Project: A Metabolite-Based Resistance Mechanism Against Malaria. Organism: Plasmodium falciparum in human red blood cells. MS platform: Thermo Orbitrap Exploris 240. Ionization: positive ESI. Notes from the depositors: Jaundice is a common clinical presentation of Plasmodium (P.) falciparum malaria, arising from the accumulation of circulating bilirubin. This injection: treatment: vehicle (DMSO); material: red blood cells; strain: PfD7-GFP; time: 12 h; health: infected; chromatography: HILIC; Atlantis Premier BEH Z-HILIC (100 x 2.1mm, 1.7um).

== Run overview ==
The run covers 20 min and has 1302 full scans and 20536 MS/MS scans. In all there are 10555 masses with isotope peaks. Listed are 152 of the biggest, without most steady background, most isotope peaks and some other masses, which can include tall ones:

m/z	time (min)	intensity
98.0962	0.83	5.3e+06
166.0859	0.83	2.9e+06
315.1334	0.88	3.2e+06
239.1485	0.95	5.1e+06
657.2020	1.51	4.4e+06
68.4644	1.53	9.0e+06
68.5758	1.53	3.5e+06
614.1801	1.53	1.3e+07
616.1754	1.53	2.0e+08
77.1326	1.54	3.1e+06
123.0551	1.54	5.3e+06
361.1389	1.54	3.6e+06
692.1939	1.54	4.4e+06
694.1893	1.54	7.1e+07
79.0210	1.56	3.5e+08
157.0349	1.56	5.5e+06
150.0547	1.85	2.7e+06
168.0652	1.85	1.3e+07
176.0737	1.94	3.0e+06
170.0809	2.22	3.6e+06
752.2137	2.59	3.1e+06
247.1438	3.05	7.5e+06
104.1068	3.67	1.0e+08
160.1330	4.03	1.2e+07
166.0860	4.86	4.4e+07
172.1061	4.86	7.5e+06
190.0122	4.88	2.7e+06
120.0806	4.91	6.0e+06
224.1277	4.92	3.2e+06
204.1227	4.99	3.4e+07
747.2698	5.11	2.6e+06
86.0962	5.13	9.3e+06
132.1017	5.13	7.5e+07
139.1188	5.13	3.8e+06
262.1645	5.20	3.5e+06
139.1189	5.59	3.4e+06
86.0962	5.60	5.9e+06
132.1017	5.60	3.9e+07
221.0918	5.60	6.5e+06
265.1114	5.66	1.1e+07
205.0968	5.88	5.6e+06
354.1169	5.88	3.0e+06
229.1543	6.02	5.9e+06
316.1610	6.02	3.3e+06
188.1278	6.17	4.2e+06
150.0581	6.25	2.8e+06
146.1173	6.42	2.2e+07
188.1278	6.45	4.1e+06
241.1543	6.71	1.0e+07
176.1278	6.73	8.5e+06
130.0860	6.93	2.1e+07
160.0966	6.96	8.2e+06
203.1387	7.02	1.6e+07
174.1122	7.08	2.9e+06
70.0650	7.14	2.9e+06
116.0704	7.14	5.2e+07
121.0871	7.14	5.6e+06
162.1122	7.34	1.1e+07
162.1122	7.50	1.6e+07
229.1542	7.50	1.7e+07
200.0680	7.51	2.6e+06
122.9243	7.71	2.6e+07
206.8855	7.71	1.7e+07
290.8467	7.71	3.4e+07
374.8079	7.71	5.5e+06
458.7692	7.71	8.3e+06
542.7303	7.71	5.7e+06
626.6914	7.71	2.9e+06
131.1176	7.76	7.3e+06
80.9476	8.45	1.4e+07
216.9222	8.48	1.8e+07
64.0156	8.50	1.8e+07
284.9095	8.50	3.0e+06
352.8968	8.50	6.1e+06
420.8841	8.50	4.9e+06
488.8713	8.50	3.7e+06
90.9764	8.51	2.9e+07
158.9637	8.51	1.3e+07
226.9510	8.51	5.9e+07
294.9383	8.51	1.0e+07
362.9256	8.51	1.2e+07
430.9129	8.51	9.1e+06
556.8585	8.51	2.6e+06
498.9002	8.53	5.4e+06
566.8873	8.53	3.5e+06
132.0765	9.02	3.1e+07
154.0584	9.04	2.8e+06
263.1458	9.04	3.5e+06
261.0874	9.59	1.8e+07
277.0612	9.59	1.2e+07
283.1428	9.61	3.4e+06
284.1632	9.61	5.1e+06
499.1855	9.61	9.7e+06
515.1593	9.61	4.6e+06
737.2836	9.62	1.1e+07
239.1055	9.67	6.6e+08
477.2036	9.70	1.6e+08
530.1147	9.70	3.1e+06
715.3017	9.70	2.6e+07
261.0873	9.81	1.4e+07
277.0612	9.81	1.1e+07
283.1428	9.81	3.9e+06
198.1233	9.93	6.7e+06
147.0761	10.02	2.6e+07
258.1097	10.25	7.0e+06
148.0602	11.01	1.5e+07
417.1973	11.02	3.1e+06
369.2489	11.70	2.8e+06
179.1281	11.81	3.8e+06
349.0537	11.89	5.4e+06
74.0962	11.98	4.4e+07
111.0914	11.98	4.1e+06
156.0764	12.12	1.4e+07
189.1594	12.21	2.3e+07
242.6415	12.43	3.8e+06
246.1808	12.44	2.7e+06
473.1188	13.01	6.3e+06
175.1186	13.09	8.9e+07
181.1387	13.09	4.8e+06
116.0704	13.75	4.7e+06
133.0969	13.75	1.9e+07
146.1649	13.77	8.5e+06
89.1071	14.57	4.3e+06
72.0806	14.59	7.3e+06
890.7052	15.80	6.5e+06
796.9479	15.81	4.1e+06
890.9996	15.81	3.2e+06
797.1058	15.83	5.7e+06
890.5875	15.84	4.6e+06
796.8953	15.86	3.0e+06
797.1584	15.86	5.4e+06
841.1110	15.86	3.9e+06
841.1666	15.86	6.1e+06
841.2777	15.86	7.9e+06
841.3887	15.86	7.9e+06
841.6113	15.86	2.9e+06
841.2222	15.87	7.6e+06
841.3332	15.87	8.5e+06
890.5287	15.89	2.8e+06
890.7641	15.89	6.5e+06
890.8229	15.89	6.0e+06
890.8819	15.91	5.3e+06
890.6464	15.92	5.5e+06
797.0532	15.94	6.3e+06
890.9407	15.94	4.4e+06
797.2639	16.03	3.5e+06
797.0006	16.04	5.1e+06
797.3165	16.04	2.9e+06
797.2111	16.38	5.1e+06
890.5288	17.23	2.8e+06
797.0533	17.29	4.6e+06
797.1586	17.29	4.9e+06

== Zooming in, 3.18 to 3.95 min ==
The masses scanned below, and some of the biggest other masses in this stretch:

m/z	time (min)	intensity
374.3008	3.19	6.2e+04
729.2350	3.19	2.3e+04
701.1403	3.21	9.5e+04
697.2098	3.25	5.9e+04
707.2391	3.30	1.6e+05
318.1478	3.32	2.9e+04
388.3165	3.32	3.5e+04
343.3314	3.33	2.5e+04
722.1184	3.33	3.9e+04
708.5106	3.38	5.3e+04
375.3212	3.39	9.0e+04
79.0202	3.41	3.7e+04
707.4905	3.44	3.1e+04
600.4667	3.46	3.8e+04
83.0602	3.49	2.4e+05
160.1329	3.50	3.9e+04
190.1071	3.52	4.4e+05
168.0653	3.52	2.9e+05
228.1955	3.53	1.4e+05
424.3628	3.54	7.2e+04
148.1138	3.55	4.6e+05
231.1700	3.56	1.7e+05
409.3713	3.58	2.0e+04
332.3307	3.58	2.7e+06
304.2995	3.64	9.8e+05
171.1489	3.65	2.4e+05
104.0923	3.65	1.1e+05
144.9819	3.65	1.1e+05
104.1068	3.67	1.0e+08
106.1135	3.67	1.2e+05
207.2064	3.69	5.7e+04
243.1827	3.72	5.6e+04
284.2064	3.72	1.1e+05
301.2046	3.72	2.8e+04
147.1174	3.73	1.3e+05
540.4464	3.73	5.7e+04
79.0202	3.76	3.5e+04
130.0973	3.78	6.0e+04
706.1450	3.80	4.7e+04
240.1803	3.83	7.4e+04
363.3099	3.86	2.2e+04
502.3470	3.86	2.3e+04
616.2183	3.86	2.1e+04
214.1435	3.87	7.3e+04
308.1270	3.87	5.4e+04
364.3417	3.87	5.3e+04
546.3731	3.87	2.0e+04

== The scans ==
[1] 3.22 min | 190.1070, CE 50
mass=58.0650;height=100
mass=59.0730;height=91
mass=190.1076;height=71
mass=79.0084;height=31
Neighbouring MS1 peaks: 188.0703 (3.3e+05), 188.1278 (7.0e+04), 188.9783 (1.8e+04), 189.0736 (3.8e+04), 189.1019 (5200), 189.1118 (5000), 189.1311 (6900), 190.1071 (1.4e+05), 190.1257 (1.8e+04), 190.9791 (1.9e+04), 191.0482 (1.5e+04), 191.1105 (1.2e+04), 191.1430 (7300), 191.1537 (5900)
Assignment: The ion is C8H16NO4+. Estimated probability 0.98.
Peak assignments: 58.0650 C3H8N+; 190.1076 precursor

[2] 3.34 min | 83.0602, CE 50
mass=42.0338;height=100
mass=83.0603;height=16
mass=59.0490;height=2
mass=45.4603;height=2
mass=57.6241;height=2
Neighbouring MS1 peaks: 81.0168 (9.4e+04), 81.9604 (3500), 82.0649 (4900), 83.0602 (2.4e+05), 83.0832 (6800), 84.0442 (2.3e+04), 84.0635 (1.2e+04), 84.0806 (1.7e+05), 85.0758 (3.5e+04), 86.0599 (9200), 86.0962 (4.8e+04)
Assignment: The ion is C4H7N2+. Estimated probability 0.99.
Peak assignments: 42.0338 C2H4N+ (C2H3N lost); 83.0603 precursor

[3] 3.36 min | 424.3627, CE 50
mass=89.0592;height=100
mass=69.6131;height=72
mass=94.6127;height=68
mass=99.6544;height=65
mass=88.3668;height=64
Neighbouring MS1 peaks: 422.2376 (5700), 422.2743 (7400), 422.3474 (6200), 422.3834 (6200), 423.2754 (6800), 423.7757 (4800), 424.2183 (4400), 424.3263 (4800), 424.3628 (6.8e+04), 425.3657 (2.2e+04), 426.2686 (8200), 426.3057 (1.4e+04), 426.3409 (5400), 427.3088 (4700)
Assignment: Tentative composition C22H50NO6+. A better scan would help confirm this. Much of the strong signal is not assigned to this ion.

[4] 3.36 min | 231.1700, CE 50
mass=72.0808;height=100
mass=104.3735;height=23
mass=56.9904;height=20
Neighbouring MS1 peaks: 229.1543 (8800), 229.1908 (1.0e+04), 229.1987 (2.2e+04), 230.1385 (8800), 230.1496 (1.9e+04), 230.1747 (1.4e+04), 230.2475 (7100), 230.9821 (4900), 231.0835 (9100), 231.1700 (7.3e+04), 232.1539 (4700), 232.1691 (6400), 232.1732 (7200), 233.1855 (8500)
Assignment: C11H23N2O3+; most likely C11H22N2O3 as [M+H]+. No structure assigned. A better scan would help confirm this. Estimated probability 0.93.
Structure candidates for C11H22N2O3 [M+H]+, most likely first: Valylleucine, CC(C)CC(NC(=O)C(N)C(C)C)C(=O)O (7%); ValylIsoleucine, CCC(C)C(NC(=O)C(N)C(C)C)C(=O)O (4%); not listed (89%)
Peak assignments: 72.0808 C4H10N+

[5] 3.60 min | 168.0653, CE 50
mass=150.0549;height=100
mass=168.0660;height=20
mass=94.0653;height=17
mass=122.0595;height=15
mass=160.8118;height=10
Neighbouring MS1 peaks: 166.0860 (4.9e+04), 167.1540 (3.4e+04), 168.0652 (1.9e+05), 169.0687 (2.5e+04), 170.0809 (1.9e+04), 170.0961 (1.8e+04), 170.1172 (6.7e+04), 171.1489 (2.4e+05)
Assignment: C8H10NO3+; most likely C8H9NO3 as [M+H]+. No structure assigned. Estimated probability 0.99.
Structure candidates for C8H9NO3 [M+H]+, most likely first: Pyridoxal, Cc1ncc(CO)c(C=O)c1O (15%); not listed (85%)
Peak assignments: 94.0653 C6H8N+ (C2H2O3 lost); 122.0595 C7H8NO+ (CH2O2 lost); 150.0549 C8H8NO2+ (H2O lost); 168.0660 precursor

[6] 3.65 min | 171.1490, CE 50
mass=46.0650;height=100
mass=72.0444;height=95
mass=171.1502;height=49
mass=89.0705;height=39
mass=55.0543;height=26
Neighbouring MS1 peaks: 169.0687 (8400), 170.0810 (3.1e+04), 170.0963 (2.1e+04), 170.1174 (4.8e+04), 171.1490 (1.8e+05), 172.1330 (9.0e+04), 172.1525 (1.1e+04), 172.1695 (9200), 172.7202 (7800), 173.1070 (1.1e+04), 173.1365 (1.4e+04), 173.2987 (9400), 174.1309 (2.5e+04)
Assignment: C9H19N2O+; most likely C9H18N2O as [M+H]+. No structure assigned. Estimated probability 0.99. Likely class: Organic carbonic acids and derivatives.
Structure candidates for C9H18N2O [M+H]+, most likely first: 3-Cyclohexyl-1,1-dimethylurea, CN(C)C(=O)NC1CCCCC1 (19%); not listed (81%)
Peak assignments: 46.0650 C2H8N+; 55.0543 C4H7+; 72.0444 C3H6NO+ (C6H13N lost); 89.0705 C3H9N2O+ (C6H10 lost); 171.1502 precursor

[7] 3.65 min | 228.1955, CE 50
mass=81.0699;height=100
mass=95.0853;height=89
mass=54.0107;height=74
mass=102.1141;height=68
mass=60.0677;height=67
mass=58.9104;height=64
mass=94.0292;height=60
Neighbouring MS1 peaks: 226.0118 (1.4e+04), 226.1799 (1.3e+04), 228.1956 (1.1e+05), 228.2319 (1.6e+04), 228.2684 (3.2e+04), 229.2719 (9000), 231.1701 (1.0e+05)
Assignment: The ion is C13H26NO2+. Estimated probability 0.97.
Peak assignments: 81.0699 C6H9+; 95.0853 C7H11+

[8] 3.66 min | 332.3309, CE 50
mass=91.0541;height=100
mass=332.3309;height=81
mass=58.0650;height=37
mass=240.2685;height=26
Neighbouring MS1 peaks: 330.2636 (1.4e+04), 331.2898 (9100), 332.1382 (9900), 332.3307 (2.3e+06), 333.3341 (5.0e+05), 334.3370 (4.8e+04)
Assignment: [M]+ of C23H42N: Benzyl-dimethyl-tetradecylammonium, CCCCCCCCCCCCCC[N+](C)(C)Cc1ccccc1, or an isomer much like it. Estimated probability 0.97.
Peak assignments: 58.0650 C3H8N+; 91.0541 C7H7+; 240.2685 C16H34N+ (C7H8 lost); 332.3309 precursor

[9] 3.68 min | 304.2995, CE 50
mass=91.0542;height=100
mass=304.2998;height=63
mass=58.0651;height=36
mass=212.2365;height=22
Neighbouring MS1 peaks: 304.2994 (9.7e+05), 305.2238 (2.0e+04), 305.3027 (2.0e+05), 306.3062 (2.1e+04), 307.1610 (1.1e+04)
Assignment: [M]+ of C21H38N: Benzododecinium, CCCCCCCCCCCC[N+](C)(C)Cc1ccccc1, or an isomer much like it. Estimated probability 0.97. Likely class: Benzene and substituted derivatives.
Peak assignments: 58.0651 C3H8N+; 91.0542 C7H7+; 212.2365 C14H30N+ (C7H8 lost); 304.2998 precursor

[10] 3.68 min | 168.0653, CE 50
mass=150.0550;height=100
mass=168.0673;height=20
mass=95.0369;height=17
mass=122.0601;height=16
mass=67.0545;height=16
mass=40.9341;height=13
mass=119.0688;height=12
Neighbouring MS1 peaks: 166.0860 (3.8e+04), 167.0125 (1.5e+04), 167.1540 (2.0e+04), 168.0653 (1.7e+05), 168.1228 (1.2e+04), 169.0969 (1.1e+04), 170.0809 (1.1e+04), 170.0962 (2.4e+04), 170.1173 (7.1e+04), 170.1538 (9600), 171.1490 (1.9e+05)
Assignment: C8H10NO3+; most likely C8H9NO3 as [M+H]+. No structure assigned. Estimated probability 0.75.
Peak assignments: 67.0545 C5H7+; 95.0369 C5H5NO+•; 122.0601 C7H8NO+ (CH2O2 lost); 150.0550 C8H8NO2+ (H2O lost); 168.0673 precursor

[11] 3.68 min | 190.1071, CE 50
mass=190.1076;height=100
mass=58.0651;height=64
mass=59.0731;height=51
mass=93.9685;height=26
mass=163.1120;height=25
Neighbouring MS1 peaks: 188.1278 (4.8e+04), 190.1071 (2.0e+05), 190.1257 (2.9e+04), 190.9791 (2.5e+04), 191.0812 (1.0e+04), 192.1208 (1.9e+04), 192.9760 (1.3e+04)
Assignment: The ion is C8H16NO4+. Estimated probability 0.95.
Peak assignments: 58.0651 C3H8N+; 190.1076 precursor

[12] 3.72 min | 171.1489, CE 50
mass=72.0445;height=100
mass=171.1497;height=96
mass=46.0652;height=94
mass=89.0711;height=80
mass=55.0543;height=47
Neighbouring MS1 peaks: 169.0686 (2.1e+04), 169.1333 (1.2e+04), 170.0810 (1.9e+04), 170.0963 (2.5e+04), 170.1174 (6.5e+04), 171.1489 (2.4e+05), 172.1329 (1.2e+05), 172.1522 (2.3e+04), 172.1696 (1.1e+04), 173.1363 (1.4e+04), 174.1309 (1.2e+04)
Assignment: 3-Cyclohexyl-1,1-dimethylurea, CN(C)C(=O)NC1CCCCC1; C9H18N2O, [M+H]+. No standard was run. Estimated probability 0.92.
Structure candidates for C9H18N2O [M+H]+, most likely first: 3-Cyclohexyl-1,1-dimethylurea, CN(C)C(=O)NC1CCCCC1 (92%); not listed (8%)
Peak assignments: 46.0652 C2H8N+; 55.0543 C4H7+; 72.0445 C3H6NO+ (C6H13N lost); 89.0711 C3H9N2O+ (C6H10 lost); 171.1497 precursor

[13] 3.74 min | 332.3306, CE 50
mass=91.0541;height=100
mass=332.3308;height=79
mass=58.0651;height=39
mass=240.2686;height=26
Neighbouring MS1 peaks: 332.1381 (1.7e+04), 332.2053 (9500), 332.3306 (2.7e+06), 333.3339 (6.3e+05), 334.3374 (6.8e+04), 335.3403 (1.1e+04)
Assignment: [M]+ of C23H42N: Benzyl-dimethyl-tetradecylammonium, CCCCCCCCCCCCCC[N+](C)(C)Cc1ccccc1, or an isomer much like it. Estimated probability 0.97. Likely class: Benzene and substituted derivatives.
Peak assignments: 58.0651 C3H8N+; 91.0541 C7H7+; 240.2686 C16H34N+ (C7H8 lost); 332.3308 precursor

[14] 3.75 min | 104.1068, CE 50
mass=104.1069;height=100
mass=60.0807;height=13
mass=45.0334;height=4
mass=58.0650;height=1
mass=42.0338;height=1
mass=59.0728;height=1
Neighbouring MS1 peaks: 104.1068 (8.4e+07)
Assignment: Choline, C[N+](C)(C)CCO; C5H14NO, [M]+. No standard was run. Estimated probability 0.95.
Structure candidates for C5H14NO [M]+, most likely first: Choline, C[N+](C)(C)CCO (95%); not listed (5%)
Peak assignments: 42.0338 C2H4N+; 45.0334 C2H5O+ (C3H9N lost); 58.0650 C3H8N+ dimethyliminium; 60.0807 C3H10N+ protonated trimethylamine; 104.1069 precursor

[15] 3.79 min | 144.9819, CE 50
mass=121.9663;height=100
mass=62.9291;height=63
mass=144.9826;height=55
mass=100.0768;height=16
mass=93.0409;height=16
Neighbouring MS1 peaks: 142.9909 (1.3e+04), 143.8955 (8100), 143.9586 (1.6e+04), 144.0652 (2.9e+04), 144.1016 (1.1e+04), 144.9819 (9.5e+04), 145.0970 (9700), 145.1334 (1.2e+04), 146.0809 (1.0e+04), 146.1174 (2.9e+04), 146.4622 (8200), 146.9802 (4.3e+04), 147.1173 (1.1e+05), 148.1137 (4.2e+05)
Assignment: Likely inorganic or metal-containing ion. Estimated probability 0.65.

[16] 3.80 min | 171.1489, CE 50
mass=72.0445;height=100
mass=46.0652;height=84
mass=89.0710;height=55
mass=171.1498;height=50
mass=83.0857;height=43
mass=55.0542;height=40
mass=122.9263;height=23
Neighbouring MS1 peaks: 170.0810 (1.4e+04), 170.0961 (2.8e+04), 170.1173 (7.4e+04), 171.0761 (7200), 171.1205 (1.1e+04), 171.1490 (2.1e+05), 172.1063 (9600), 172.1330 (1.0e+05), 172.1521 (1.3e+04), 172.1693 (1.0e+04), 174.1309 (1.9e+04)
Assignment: 3-Cyclohexyl-1,1-dimethylurea, CN(C)C(=O)NC1CCCCC1; C9H18N2O, [M+H]+. No standard was run. Estimated probability 0.92.
Structure candidates for C9H18N2O [M+H]+, most likely first: 3-Cyclohexyl-1,1-dimethylurea, CN(C)C(=O)NC1CCCCC1 (92%); not listed (8%)
Peak assignments: 46.0652 C2H8N+; 55.0542 C4H7+; 72.0445 C3H6NO+ (C6H13N lost); 83.0857 C6H11+ (piece *C1CCCCC1); 89.0710 C3H9N2O+ (C6H10 lost); 171.1498 precursor

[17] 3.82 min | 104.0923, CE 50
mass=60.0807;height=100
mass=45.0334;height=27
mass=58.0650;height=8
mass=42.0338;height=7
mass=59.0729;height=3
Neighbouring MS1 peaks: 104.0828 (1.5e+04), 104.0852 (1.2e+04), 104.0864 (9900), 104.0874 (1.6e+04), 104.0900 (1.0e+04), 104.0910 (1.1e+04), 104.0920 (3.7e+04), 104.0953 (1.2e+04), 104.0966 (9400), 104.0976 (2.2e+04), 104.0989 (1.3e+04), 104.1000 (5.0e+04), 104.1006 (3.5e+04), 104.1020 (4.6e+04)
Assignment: By mass alone: 58.0650 C3H8N+. No confident formula. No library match. The spectrum may be mixed.

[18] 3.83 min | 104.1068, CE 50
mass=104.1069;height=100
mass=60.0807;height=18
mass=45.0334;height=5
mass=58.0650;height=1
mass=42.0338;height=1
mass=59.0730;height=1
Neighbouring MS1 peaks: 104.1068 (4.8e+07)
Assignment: Choline, C[N+](C)(C)CCO; C5H14NO, [M]+. No standard was run. Estimated probability 0.94.
Structure candidates for C5H14NO [M]+, most likely first: Choline, C[N+](C)(C)CCO (94%); not listed (6%)
Peak assignments: 42.0338 C2H4N+; 45.0334 C2H5O+ (C3H9N lost); 58.0650 C3H8N+ dimethyliminium; 60.0807 C3H10N+ protonated trimethylamine; 104.1069 precursor

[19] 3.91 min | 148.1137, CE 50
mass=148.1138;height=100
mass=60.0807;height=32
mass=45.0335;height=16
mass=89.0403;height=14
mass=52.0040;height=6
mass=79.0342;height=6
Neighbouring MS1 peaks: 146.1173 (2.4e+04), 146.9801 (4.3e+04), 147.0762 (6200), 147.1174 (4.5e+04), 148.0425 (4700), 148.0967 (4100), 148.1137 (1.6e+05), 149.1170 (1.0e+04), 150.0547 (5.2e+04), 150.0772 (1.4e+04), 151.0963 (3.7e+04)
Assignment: Neutral losses: C3H9N to 89.0403. By mass alone: 60.0807 C3H10N+. No confident formula. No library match.

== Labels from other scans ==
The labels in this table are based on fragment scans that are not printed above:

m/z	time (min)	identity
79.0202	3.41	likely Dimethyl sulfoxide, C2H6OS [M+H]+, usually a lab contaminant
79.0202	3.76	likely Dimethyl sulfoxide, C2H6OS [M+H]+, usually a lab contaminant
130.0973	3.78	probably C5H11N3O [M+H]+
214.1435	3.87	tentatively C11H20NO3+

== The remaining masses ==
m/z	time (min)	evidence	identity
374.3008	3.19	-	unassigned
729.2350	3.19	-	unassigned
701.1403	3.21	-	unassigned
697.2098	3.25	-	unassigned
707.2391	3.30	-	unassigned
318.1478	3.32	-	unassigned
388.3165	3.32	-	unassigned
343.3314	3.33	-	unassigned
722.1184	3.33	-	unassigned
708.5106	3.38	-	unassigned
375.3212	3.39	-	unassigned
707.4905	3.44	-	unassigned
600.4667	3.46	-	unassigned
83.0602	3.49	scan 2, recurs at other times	C4H7N2+ (perhaps background, or a peak's tail)
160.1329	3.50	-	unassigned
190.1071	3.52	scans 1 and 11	C8H16NO4+
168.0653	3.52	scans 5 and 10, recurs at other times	probably C8H9NO3 [M+H]+ (perhaps background, or a peak's tail)
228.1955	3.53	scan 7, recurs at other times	C13H26NO2+ (perhaps background, or a peak's tail)
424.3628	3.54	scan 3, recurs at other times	tentatively C22H50NO6+ (the spectrum may be mixed) (perhaps background, or a peak's tail)
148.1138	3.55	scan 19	unassigned
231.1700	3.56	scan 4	probably C11H22N2O3 [M+H]+
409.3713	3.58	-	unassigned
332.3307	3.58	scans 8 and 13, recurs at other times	Benzyl-dimethyl-tetradecylammonium or an isomer, C23H42N [M]+, usually a lab contaminant (perhaps background, or a peak's tail)
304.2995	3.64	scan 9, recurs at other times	Benzododecinium or an isomer, C21H38N [M]+, usually a lab contaminant (perhaps background, or a peak's tail)
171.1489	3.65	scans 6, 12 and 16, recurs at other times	3-Cyclohexyl-1,1-dimethylurea, C9H18N2O [M+H]+ (perhaps background, or a peak's tail)
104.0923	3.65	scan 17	unassigned
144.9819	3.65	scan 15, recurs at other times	probably an inorganic or metal-containing ion (perhaps background, or a peak's tail)
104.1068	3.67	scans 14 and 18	Choline, C5H14NO [M]+
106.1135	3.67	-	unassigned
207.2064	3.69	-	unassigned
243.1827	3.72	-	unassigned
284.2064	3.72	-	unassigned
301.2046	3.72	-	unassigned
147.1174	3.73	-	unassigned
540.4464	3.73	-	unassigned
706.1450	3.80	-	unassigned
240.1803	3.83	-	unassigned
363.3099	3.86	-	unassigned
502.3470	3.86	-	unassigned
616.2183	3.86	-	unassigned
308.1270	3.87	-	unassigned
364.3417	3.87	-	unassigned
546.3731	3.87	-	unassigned